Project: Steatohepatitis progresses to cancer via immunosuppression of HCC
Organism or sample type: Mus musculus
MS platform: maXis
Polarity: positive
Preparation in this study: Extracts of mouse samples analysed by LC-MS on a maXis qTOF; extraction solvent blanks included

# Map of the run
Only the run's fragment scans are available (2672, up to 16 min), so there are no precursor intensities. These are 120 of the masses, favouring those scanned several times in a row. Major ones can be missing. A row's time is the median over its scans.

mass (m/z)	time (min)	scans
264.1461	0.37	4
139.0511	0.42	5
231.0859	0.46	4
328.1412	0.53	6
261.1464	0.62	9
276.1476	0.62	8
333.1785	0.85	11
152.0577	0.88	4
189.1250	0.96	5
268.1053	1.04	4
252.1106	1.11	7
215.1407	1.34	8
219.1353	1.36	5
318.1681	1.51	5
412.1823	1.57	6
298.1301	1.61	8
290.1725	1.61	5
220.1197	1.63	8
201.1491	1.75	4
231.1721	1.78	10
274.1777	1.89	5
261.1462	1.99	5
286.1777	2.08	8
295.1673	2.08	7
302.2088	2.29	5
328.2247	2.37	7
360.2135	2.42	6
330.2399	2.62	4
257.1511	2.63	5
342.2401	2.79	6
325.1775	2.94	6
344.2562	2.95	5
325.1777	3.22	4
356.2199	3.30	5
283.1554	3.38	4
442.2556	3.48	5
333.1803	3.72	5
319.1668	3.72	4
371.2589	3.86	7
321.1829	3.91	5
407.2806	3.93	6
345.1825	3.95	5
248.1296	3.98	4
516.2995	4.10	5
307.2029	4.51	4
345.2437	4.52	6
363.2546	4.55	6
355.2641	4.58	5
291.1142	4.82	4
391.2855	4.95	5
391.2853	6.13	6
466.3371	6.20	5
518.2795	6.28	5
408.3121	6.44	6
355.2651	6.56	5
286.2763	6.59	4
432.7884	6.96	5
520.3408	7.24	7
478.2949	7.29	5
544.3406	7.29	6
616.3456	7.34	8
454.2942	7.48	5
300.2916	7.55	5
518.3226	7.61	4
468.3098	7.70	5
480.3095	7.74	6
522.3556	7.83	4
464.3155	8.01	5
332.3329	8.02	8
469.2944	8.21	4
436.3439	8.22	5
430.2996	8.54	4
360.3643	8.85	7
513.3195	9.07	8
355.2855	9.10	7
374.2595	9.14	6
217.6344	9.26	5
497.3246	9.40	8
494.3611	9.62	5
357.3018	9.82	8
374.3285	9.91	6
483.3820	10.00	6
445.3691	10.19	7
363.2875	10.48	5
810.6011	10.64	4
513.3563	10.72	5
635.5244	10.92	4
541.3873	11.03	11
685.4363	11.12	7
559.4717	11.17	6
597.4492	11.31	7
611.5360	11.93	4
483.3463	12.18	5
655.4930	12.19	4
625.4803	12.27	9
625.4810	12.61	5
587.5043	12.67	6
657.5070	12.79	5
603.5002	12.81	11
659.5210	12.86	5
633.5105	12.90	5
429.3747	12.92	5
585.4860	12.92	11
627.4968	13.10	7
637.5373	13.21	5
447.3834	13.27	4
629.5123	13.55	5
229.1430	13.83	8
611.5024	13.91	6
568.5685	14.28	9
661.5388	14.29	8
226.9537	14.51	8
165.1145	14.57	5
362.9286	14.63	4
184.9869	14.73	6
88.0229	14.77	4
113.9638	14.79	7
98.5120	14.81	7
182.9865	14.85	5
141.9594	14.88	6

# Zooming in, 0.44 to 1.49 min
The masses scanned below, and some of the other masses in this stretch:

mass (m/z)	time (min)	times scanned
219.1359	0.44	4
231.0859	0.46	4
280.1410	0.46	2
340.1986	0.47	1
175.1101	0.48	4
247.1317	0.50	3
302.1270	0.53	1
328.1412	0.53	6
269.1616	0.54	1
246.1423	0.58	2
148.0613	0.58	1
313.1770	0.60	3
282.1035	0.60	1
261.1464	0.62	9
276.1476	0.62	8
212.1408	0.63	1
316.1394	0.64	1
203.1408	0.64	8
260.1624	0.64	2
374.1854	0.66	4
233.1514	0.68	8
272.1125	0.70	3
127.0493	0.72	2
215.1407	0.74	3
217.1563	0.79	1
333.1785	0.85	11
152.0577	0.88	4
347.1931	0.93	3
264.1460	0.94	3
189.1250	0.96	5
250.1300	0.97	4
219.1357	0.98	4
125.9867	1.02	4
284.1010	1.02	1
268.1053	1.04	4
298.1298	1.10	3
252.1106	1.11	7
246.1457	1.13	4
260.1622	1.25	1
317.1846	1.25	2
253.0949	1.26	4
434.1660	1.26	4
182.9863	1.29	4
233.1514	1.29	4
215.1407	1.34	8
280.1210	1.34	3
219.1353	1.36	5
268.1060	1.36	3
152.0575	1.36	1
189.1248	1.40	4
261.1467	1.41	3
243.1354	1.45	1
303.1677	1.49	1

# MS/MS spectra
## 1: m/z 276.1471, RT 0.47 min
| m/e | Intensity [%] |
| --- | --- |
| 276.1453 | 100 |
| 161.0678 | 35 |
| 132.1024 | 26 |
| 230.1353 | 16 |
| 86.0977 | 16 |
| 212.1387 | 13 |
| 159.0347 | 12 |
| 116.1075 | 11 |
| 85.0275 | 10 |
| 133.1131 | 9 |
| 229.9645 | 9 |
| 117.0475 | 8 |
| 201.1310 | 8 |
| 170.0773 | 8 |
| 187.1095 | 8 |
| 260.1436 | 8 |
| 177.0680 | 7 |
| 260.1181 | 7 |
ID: Ion formula probably C12H22NO6+. This scan alone may not settle the call.

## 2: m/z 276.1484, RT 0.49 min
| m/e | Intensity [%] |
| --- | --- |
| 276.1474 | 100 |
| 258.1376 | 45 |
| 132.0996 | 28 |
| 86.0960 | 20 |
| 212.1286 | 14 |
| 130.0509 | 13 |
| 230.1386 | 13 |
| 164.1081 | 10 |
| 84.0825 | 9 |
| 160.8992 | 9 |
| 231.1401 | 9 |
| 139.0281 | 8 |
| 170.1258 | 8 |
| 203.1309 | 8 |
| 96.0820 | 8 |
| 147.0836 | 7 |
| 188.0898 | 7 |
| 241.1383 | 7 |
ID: Ion formula probably C12H22NO6+. This scan alone may not settle the call. Estimated probability 0.64.
Fragment ions:
  84.0825: C5H10N+
  86.0960: C5H12N+
  96.0820: C6H10N+
  130.0509: C5H8NO3+
  164.1081: C10H14NO+
  203.1309: C10H19O4+ loss of C2H3NO2
  212.1286: C11H18NO3+ loss of CH2O2 + H2O
  230.1386: C11H20NO4+ loss of CH2O2
  258.1376: C12H20NO5+ loss of H2O
  276.1474: C12H22NO6+ (precursor)

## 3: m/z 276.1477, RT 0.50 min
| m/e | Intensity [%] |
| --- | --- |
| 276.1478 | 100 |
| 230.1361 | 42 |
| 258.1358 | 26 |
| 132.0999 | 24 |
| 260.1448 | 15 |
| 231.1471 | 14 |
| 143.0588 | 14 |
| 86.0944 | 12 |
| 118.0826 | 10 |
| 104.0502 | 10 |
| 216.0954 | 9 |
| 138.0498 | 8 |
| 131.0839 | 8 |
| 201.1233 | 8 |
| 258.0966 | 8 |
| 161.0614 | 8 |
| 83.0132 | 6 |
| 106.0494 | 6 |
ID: Ion formula probably C12H22NO6+. This scan alone may not settle the call.

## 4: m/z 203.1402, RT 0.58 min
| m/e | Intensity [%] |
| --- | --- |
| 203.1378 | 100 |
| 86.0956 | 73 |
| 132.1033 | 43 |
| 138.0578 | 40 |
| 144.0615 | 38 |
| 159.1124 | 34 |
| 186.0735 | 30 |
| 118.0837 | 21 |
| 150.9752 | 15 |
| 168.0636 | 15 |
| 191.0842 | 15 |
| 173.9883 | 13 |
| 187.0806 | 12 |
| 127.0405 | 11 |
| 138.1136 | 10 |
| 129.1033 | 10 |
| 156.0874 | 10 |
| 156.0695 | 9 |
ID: Likely formula C9H18N2O3 ([M+H]+, ion C9H19N2O3+).

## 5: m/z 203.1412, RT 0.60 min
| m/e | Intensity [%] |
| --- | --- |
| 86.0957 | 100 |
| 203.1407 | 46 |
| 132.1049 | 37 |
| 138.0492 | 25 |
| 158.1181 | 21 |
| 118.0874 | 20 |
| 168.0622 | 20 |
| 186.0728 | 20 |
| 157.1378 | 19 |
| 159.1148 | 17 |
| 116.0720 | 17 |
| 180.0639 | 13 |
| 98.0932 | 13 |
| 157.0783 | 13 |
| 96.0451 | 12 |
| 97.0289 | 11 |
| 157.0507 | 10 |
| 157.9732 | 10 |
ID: Likely formula C9H18N2O3 ([M+H]+, ion C9H19N2O3+). Estimated probability 0.83. Likely class: Carboxylic acids and derivatives.
Fragment ions:
  86.0957: C5H12N+
  96.0451: C5H6NO+
  97.0289: C5H5O2+
  116.0720: C5H10NO2+ loss of C4H9NO
  118.0874: C5H12NO2+ loss of C4H7NO
  158.1181: C8H16NO2+ loss of CH3NO
  159.1148: C7H15N2O2+ loss of C2H4O
  203.1407: C9H19N2O3+ (precursor)
Structure candidates for C9H18N2O3 [M+H]+, most likely first:
  14% Ala-Ile, CCC(C)C(NC(=O)C(C)N)C(=O)O
  7% Ala-Leu, CC(C)CC(NC(=O)C(C)N)C(=O)O
  4% Leu-ala, CC(C)CC(N)C(=O)NC(C)C(=O)O
  75% not listed

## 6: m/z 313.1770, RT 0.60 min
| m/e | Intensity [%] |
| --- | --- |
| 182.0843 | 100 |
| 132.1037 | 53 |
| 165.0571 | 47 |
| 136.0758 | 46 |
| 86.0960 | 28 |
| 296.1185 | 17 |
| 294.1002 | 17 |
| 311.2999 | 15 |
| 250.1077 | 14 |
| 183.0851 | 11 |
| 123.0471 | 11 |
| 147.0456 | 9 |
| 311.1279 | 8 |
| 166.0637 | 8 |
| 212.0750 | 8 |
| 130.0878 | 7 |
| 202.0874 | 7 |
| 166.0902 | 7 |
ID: Fragments with one fitting formula: 86.0960 C5H12N+. Possible markers: 86.0960 (leucine or isoleucine immonium). Candidate ion formulas, none certain: C15H25N2O5+ 0.18.

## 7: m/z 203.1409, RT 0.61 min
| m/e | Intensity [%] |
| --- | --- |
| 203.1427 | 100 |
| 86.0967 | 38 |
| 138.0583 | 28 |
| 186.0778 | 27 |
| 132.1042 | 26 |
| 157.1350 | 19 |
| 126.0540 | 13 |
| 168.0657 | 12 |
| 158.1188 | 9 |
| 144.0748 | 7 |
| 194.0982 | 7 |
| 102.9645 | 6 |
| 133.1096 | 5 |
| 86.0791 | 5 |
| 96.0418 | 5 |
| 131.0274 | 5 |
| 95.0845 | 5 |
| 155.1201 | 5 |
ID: Losses from the precursor: CH3NO to 158.1188, CH2O2 to 157.1350. Fragments with one fitting formula: 155.1201 C8H15N2O+, 132.1042 C6H14NO2+, 86.0967 C5H12N+. Possible markers: 86.0967 (leucine or isoleucine immonium).

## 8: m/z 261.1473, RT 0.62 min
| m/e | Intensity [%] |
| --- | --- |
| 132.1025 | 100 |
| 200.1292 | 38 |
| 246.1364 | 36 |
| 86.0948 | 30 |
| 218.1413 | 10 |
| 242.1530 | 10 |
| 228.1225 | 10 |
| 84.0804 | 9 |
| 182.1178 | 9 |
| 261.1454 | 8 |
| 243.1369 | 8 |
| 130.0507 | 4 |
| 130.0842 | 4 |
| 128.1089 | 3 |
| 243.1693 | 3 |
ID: Likely formula C11H20N2O5 ([M+H]+, ion C11H21N2O5+). Estimated probability 0.79.
Fragment ions:
  84.0804: C5H10N+
  130.0507: C5H8NO3+
  132.1025: C6H14NO2+
  182.1178: C10H16NO2+ loss of CH5NO3
  200.1292: C10H18NO3+ loss of CH3NO2
  218.1413: C10H20NO4+ loss of HNCO
  243.1369: C11H19N2O4+ loss of H2O
  261.1454: C11H21N2O5+ (precursor)

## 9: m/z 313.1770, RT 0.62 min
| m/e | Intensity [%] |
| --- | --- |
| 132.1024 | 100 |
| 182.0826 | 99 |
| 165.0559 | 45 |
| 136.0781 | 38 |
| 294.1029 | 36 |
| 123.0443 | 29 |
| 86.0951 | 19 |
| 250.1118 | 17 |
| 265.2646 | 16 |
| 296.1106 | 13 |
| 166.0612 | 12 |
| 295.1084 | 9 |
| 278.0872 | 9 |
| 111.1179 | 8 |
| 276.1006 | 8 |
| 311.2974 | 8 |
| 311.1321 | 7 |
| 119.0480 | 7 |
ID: Fragments with one fitting formula: 111.1179 C8H15+, 86.0951 C5H12N+. Possible markers: 86.0951 (leucine or isoleucine immonium). Candidate ion formulas, none certain: C15H25N2O5+ 0.21.

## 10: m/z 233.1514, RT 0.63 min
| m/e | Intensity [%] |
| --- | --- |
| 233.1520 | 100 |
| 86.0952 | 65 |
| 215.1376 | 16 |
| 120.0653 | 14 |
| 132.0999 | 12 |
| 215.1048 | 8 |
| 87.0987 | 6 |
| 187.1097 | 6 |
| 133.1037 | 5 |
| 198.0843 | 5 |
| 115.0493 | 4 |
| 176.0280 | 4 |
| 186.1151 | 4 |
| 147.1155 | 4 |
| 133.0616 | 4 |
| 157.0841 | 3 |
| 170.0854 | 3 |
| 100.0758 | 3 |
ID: Ion formula probably C10H21N2O4+. Estimated probability 0.65.
Fragment ions:
  86.0952: C5H12N+
  100.0758: C5H10NO+
  115.0493: C4H7N2O2+
  120.0653: C4H10NO3+
  133.0616: C4H9N2O3+
  186.1151: C9H16NO3+ loss of CH5NO
  187.1097: C8H15N2O3+ loss of C2H6O
  215.1376: C10H19N2O3+ loss of H2O
  233.1520: C10H21N2O4+ (precursor)

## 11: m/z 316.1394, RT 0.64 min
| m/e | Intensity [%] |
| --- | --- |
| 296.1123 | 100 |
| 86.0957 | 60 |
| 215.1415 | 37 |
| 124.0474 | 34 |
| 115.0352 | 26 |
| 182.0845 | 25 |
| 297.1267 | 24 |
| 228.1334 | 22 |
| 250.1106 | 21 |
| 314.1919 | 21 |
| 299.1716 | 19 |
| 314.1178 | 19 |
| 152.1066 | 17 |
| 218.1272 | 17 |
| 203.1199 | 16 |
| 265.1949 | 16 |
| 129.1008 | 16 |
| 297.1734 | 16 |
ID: Ion formula probably C12H23NNaO7+. Another ion of the same compound would help confirm this.

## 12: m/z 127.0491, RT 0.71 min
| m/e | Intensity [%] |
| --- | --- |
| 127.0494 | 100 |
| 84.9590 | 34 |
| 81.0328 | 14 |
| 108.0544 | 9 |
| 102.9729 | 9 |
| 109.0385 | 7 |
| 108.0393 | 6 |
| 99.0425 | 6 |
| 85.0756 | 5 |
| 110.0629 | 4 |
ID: Losses from the precursor: H2O to 109.0385.

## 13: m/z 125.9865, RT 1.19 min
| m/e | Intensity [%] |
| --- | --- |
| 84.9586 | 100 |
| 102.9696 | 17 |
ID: Ion formula probably C3H6Cl2N+. This scan alone may not settle the call. Some main peaks are unassigned, so the spectrum may be mixed.

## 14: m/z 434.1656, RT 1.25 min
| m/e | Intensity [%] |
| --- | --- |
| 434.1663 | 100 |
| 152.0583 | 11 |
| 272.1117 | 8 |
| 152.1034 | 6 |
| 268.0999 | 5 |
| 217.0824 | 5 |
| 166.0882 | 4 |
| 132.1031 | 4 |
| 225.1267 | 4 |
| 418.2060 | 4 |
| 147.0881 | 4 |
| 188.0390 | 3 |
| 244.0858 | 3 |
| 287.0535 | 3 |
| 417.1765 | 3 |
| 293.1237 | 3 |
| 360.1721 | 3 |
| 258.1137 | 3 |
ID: Ion formula probably C16H29NNaO11+. Another ion of the same compound would help confirm this. Estimated probability 0.68.
Fragment ions:
  132.1031: C6H14NO2+
  152.1034: C7H15NNaO+
  166.0882: C9H12NO2+
  188.0390: C3H10NO8+
  272.1117: C10H19NNaO6+
  434.1663: C16H29NNaO11+ (precursor)

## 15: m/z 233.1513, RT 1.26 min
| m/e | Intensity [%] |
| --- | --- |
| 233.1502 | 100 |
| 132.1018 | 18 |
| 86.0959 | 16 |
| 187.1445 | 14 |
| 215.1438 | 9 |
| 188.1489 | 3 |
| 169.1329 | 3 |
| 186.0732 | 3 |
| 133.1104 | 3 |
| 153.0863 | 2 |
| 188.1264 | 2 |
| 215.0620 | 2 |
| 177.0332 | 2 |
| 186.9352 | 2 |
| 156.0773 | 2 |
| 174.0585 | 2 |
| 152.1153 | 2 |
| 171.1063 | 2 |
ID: Likely formula C10H20N2O4 ([M+H]+, ion C10H21N2O4+). Estimated probability 0.85. Likely class: Carboxylic acids and derivatives.
Fragment ions:
  86.0959: C5H12N+
  132.1018: C6H14NO2+
  153.0863: C4H13N2O4+ loss of C6H8
  169.1329: C9H17N2O+ loss of CH2O2 + H2O
  187.1445: C9H19N2O2+ loss of CH2O2
  233.1502: C10H21N2O4+ (precursor)
Structure candidates for C10H20N2O4 [M+H]+, most likely first:
  14% Threonylleucine, CC(C)CC(NC(=O)C(N)C(C)O)C(=O)O
  4% 2-[(3-amino-2-hydroxybutanoyl)amino]-4-methylpentanoic acid, CC(C)CC(NC(=O)C(O)C(C)N)C(=O)O
  82% not listed

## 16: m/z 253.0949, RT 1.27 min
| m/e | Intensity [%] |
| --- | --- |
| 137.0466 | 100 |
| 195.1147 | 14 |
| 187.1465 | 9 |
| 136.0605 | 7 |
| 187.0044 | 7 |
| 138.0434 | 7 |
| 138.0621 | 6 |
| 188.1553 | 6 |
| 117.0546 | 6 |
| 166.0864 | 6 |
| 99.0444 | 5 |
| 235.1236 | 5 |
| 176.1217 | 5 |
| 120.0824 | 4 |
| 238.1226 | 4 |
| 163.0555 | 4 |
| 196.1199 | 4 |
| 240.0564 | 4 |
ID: Tentatively Deoxyinosine, O=c1[nH]cnc2c1ncn2C1CC(O)C(CO)O1 or a related isomer (C10H12N4O4, [M+H]+). Estimated probability 0.56.
Fragment ions:
  99.0444: C5H7O2+
  117.0546: C5H9O3+
  120.0824: C8H10N+
  136.0605: C4H10NO4+
  137.0466: C5H5N4O+
  166.0864: C9H12NO2+ loss of CHN3O2
Structure candidates for C10H12N4O4 [M+H]+, most likely first:
  26% Deoxyinosine, O=c1[nH]cnc2c1ncn2C1CC(O)C(CO)O1
  11% O=c1[nH]cnc2c1ncn2C1OC(CO)CC1O
  4% O=c1[nH]cnc2ncn(C3CC(O)C(CO)O3)c12
  59% not listed

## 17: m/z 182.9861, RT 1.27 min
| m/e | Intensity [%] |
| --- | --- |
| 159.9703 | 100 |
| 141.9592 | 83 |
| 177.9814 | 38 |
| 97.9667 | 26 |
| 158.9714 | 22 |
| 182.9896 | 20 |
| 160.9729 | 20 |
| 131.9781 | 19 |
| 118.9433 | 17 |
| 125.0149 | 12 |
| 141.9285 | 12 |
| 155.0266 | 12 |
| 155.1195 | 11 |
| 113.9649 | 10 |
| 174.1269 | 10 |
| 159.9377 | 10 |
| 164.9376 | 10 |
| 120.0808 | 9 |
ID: Reads as inorganic or metal-containing ion. Estimated probability 0.80.

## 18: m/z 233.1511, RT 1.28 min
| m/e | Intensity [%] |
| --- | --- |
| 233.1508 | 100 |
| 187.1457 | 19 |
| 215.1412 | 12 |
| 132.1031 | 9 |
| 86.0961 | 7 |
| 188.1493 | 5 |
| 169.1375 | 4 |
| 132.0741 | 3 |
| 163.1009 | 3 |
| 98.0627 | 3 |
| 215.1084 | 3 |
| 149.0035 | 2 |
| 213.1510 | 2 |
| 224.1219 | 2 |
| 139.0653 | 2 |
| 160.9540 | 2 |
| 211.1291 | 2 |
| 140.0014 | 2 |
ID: Likely formula C10H20N2O4 ([M+H]+, ion C10H21N2O4+). Estimated probability 0.79.
Fragment ions:
  86.0961: C5H12N+
  132.1031: C6H14NO2+
  187.1457: C9H19N2O2+ loss of CH2O2
  215.1412: C10H19N2O3+ loss of H2O
  233.1508: C10H21N2O4+ (precursor)

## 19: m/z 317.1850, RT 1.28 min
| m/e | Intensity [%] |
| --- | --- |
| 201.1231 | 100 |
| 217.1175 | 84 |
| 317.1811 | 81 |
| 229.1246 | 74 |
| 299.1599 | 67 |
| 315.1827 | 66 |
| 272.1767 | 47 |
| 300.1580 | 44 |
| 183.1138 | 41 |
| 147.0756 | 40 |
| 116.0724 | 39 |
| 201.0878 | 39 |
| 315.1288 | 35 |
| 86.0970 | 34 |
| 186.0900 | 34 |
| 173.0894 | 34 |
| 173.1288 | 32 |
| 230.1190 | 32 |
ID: Ion formula probably C13H25N4O5+. This scan alone may not settle the call. Estimated probability 0.73.
Fragment ions:
  86.0970: C5H12N+
  116.0724: C5H10NO2+
  147.0756: C5H11N2O3+
  173.1288: C8H17N2O2+
  183.1138: C9H15N2O2+
  201.0878: C8H13N2O4+
  201.1231: C9H17N2O3+
  217.1175: C9H17N2O4+
  300.1580: C13H22N3O5+ loss of NH3
  317.1811: C13H25N4O5+ (precursor)

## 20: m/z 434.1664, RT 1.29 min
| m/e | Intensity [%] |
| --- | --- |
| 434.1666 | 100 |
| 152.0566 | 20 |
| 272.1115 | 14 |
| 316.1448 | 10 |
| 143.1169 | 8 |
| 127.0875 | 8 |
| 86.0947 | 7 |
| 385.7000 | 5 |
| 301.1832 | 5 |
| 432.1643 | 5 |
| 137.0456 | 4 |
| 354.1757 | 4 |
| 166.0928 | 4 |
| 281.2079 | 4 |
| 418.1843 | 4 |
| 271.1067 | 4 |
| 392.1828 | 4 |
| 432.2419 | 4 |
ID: Ion formula probably C16H29NNaO11+. Another ion of the same compound would help confirm this.

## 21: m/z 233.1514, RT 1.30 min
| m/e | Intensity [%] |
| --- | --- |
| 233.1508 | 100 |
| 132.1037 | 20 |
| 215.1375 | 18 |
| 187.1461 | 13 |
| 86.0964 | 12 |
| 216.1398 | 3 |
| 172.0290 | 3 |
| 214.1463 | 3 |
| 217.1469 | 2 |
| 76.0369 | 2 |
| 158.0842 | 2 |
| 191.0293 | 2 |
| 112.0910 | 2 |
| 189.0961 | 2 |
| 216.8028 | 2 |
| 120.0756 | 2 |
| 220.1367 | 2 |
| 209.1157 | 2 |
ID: Likely formula C10H20N2O4 ([M+H]+, ion C10H21N2O4+). Estimated probability 0.82.
Fragment ions:
  86.0964: C5H12N+
  132.1037: C6H14NO2+
  187.1461: C9H19N2O2+ loss of CH2O2
  215.1375: C10H19N2O3+ loss of H2O
  233.1508: C10H21N2O4+ (precursor)
Structure candidates for C10H20N2O4 [M+H]+, most likely first:
  11% Threonylleucine, CC(C)CC(NC(=O)C(N)C(C)O)C(=O)O
  7% 2-[(3-amino-2-hydroxybutanoyl)amino]-4-methylpentanoic acid, CC(C)CC(NC(=O)C(O)C(C)N)C(=O)O
  82% not listed

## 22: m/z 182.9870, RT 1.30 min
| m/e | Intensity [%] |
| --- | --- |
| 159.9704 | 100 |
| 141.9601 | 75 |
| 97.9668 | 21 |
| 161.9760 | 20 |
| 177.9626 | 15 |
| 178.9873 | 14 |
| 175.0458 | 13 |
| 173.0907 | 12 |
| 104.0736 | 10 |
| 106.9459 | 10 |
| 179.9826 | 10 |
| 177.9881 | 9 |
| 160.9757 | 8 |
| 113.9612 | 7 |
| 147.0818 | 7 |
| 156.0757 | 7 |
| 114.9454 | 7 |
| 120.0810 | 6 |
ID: Reads as inorganic or metal-containing ion. This scan alone may not settle the call. Estimated probability 0.78.

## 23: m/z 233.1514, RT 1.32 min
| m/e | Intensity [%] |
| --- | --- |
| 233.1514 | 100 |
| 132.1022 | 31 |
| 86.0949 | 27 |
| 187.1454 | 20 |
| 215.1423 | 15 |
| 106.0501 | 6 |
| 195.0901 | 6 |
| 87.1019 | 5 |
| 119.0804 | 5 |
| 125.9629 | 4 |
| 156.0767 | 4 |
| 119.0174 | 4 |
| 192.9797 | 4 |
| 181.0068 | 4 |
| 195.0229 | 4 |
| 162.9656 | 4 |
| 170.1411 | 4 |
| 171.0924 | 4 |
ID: Likely formula C10H20N2O4 ([M+H]+, ion C10H21N2O4+). Estimated probability 0.73. Likely class: Carboxylic acids and derivatives.
Fragment ions:
  86.0949: C5H12N+
  106.0501: C3H8NO3+
  119.0804: C4H11N2O2+
  132.1022: C6H14NO2+
  187.1454: C9H19N2O2+ loss of CH2O2
  215.1423: C10H19N2O3+ loss of H2O
  233.1514: C10H21N2O4+ (precursor)
Structure candidates for C10H20N2O4 [M+H]+, most likely first:
  10% Threonylleucine, CC(C)CC(NC(=O)C(N)C(C)O)C(=O)O
  7% 2-[(3-amino-2-hydroxybutanoyl)amino]-4-methylpentanoic acid, CC(C)CC(NC(=O)C(O)C(C)N)C(=O)O
  83% not listed

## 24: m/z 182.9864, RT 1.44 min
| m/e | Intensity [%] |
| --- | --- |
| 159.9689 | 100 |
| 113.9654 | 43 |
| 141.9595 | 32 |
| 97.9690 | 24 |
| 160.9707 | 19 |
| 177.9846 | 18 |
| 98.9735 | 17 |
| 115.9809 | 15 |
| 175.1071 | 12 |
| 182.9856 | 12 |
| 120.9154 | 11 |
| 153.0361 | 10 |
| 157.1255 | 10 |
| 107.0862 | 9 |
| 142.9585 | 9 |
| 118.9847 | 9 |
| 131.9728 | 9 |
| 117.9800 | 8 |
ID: Reads as inorganic or metal-containing ion. Estimated probability 0.80.

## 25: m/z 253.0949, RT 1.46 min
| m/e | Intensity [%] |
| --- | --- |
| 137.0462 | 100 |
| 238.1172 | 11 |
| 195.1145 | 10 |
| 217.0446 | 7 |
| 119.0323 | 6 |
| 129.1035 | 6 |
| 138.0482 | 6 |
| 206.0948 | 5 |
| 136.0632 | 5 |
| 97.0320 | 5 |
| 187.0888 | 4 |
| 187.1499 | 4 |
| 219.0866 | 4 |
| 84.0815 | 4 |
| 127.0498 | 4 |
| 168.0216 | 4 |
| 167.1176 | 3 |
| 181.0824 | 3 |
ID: Ion formula probably C10H13N4O4+. Estimated probability 0.68.
Fragment ions:
  137.0462: C5H5N4O+
Structure candidates for C10H12N4O4 [M+H]+, most likely first:
  26% Deoxyinosine, O=c1[nH]cnc2c1ncn2C1CC(O)C(CO)O1
  3% O=c1[nH]cnc2c1ncn2C1OC(CO)CC1O
  71% not listed

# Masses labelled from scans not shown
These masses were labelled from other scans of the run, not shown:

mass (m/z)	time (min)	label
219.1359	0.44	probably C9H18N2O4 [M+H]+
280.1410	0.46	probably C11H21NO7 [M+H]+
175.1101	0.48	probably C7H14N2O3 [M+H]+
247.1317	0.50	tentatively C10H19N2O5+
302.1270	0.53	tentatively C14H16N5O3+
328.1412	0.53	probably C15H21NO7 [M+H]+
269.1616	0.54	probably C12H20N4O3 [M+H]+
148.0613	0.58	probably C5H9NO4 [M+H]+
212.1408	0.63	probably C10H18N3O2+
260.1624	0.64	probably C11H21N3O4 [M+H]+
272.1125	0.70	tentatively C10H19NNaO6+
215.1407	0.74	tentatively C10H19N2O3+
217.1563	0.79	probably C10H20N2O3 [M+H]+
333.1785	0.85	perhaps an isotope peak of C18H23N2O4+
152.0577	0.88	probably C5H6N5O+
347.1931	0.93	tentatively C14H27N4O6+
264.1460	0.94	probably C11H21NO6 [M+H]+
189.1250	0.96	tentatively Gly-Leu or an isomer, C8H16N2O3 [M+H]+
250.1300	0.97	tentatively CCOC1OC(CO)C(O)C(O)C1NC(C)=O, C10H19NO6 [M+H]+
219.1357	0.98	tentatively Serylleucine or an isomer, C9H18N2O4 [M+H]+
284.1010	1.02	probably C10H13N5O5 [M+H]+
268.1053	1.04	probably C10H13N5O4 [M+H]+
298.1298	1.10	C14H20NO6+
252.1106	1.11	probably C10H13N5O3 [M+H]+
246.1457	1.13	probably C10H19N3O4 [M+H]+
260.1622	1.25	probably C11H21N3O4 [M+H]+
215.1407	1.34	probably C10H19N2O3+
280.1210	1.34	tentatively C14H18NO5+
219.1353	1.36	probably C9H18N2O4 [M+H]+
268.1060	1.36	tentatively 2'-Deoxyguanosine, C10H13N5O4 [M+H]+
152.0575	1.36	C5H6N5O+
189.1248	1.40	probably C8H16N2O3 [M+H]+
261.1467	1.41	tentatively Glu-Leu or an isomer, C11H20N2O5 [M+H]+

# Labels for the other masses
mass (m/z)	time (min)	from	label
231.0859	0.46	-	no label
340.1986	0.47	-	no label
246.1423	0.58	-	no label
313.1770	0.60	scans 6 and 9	no label
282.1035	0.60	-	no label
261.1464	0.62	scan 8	probably C11H20N2O5 [M+H]+
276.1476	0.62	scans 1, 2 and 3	tentatively C12H22NO6+
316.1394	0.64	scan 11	tentatively C12H23NNaO7+
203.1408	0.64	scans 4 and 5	probably C9H18N2O3 [M+H]+
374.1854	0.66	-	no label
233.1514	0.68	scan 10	tentatively C10H21N2O4+
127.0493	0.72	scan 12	no label
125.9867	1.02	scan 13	tentatively C3H6Cl2N+ (the spectrum may be mixed)
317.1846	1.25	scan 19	tentatively C13H25N4O5+
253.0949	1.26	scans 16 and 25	tentatively Deoxyinosine or an isomer, C10H12N4O4 [M+H]+
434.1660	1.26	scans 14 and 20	tentatively C16H29NNaO11+
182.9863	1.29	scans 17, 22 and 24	probably an inorganic or metal-containing ion
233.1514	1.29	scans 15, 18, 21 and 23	probably C10H20N2O4 [M+H]+
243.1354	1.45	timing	probably [M+H-H2O]+ of the molecule that gives 261.1467 (tentatively Glu-Leu or an isomer)
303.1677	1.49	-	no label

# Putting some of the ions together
- At 1.41 min, 2 masses probably come from one molecule, tentatively Glu-Leu or an isomer (C11H20N2O5): 261.1467 [M+H]+ and 243.1354 [M+H-H2O]+.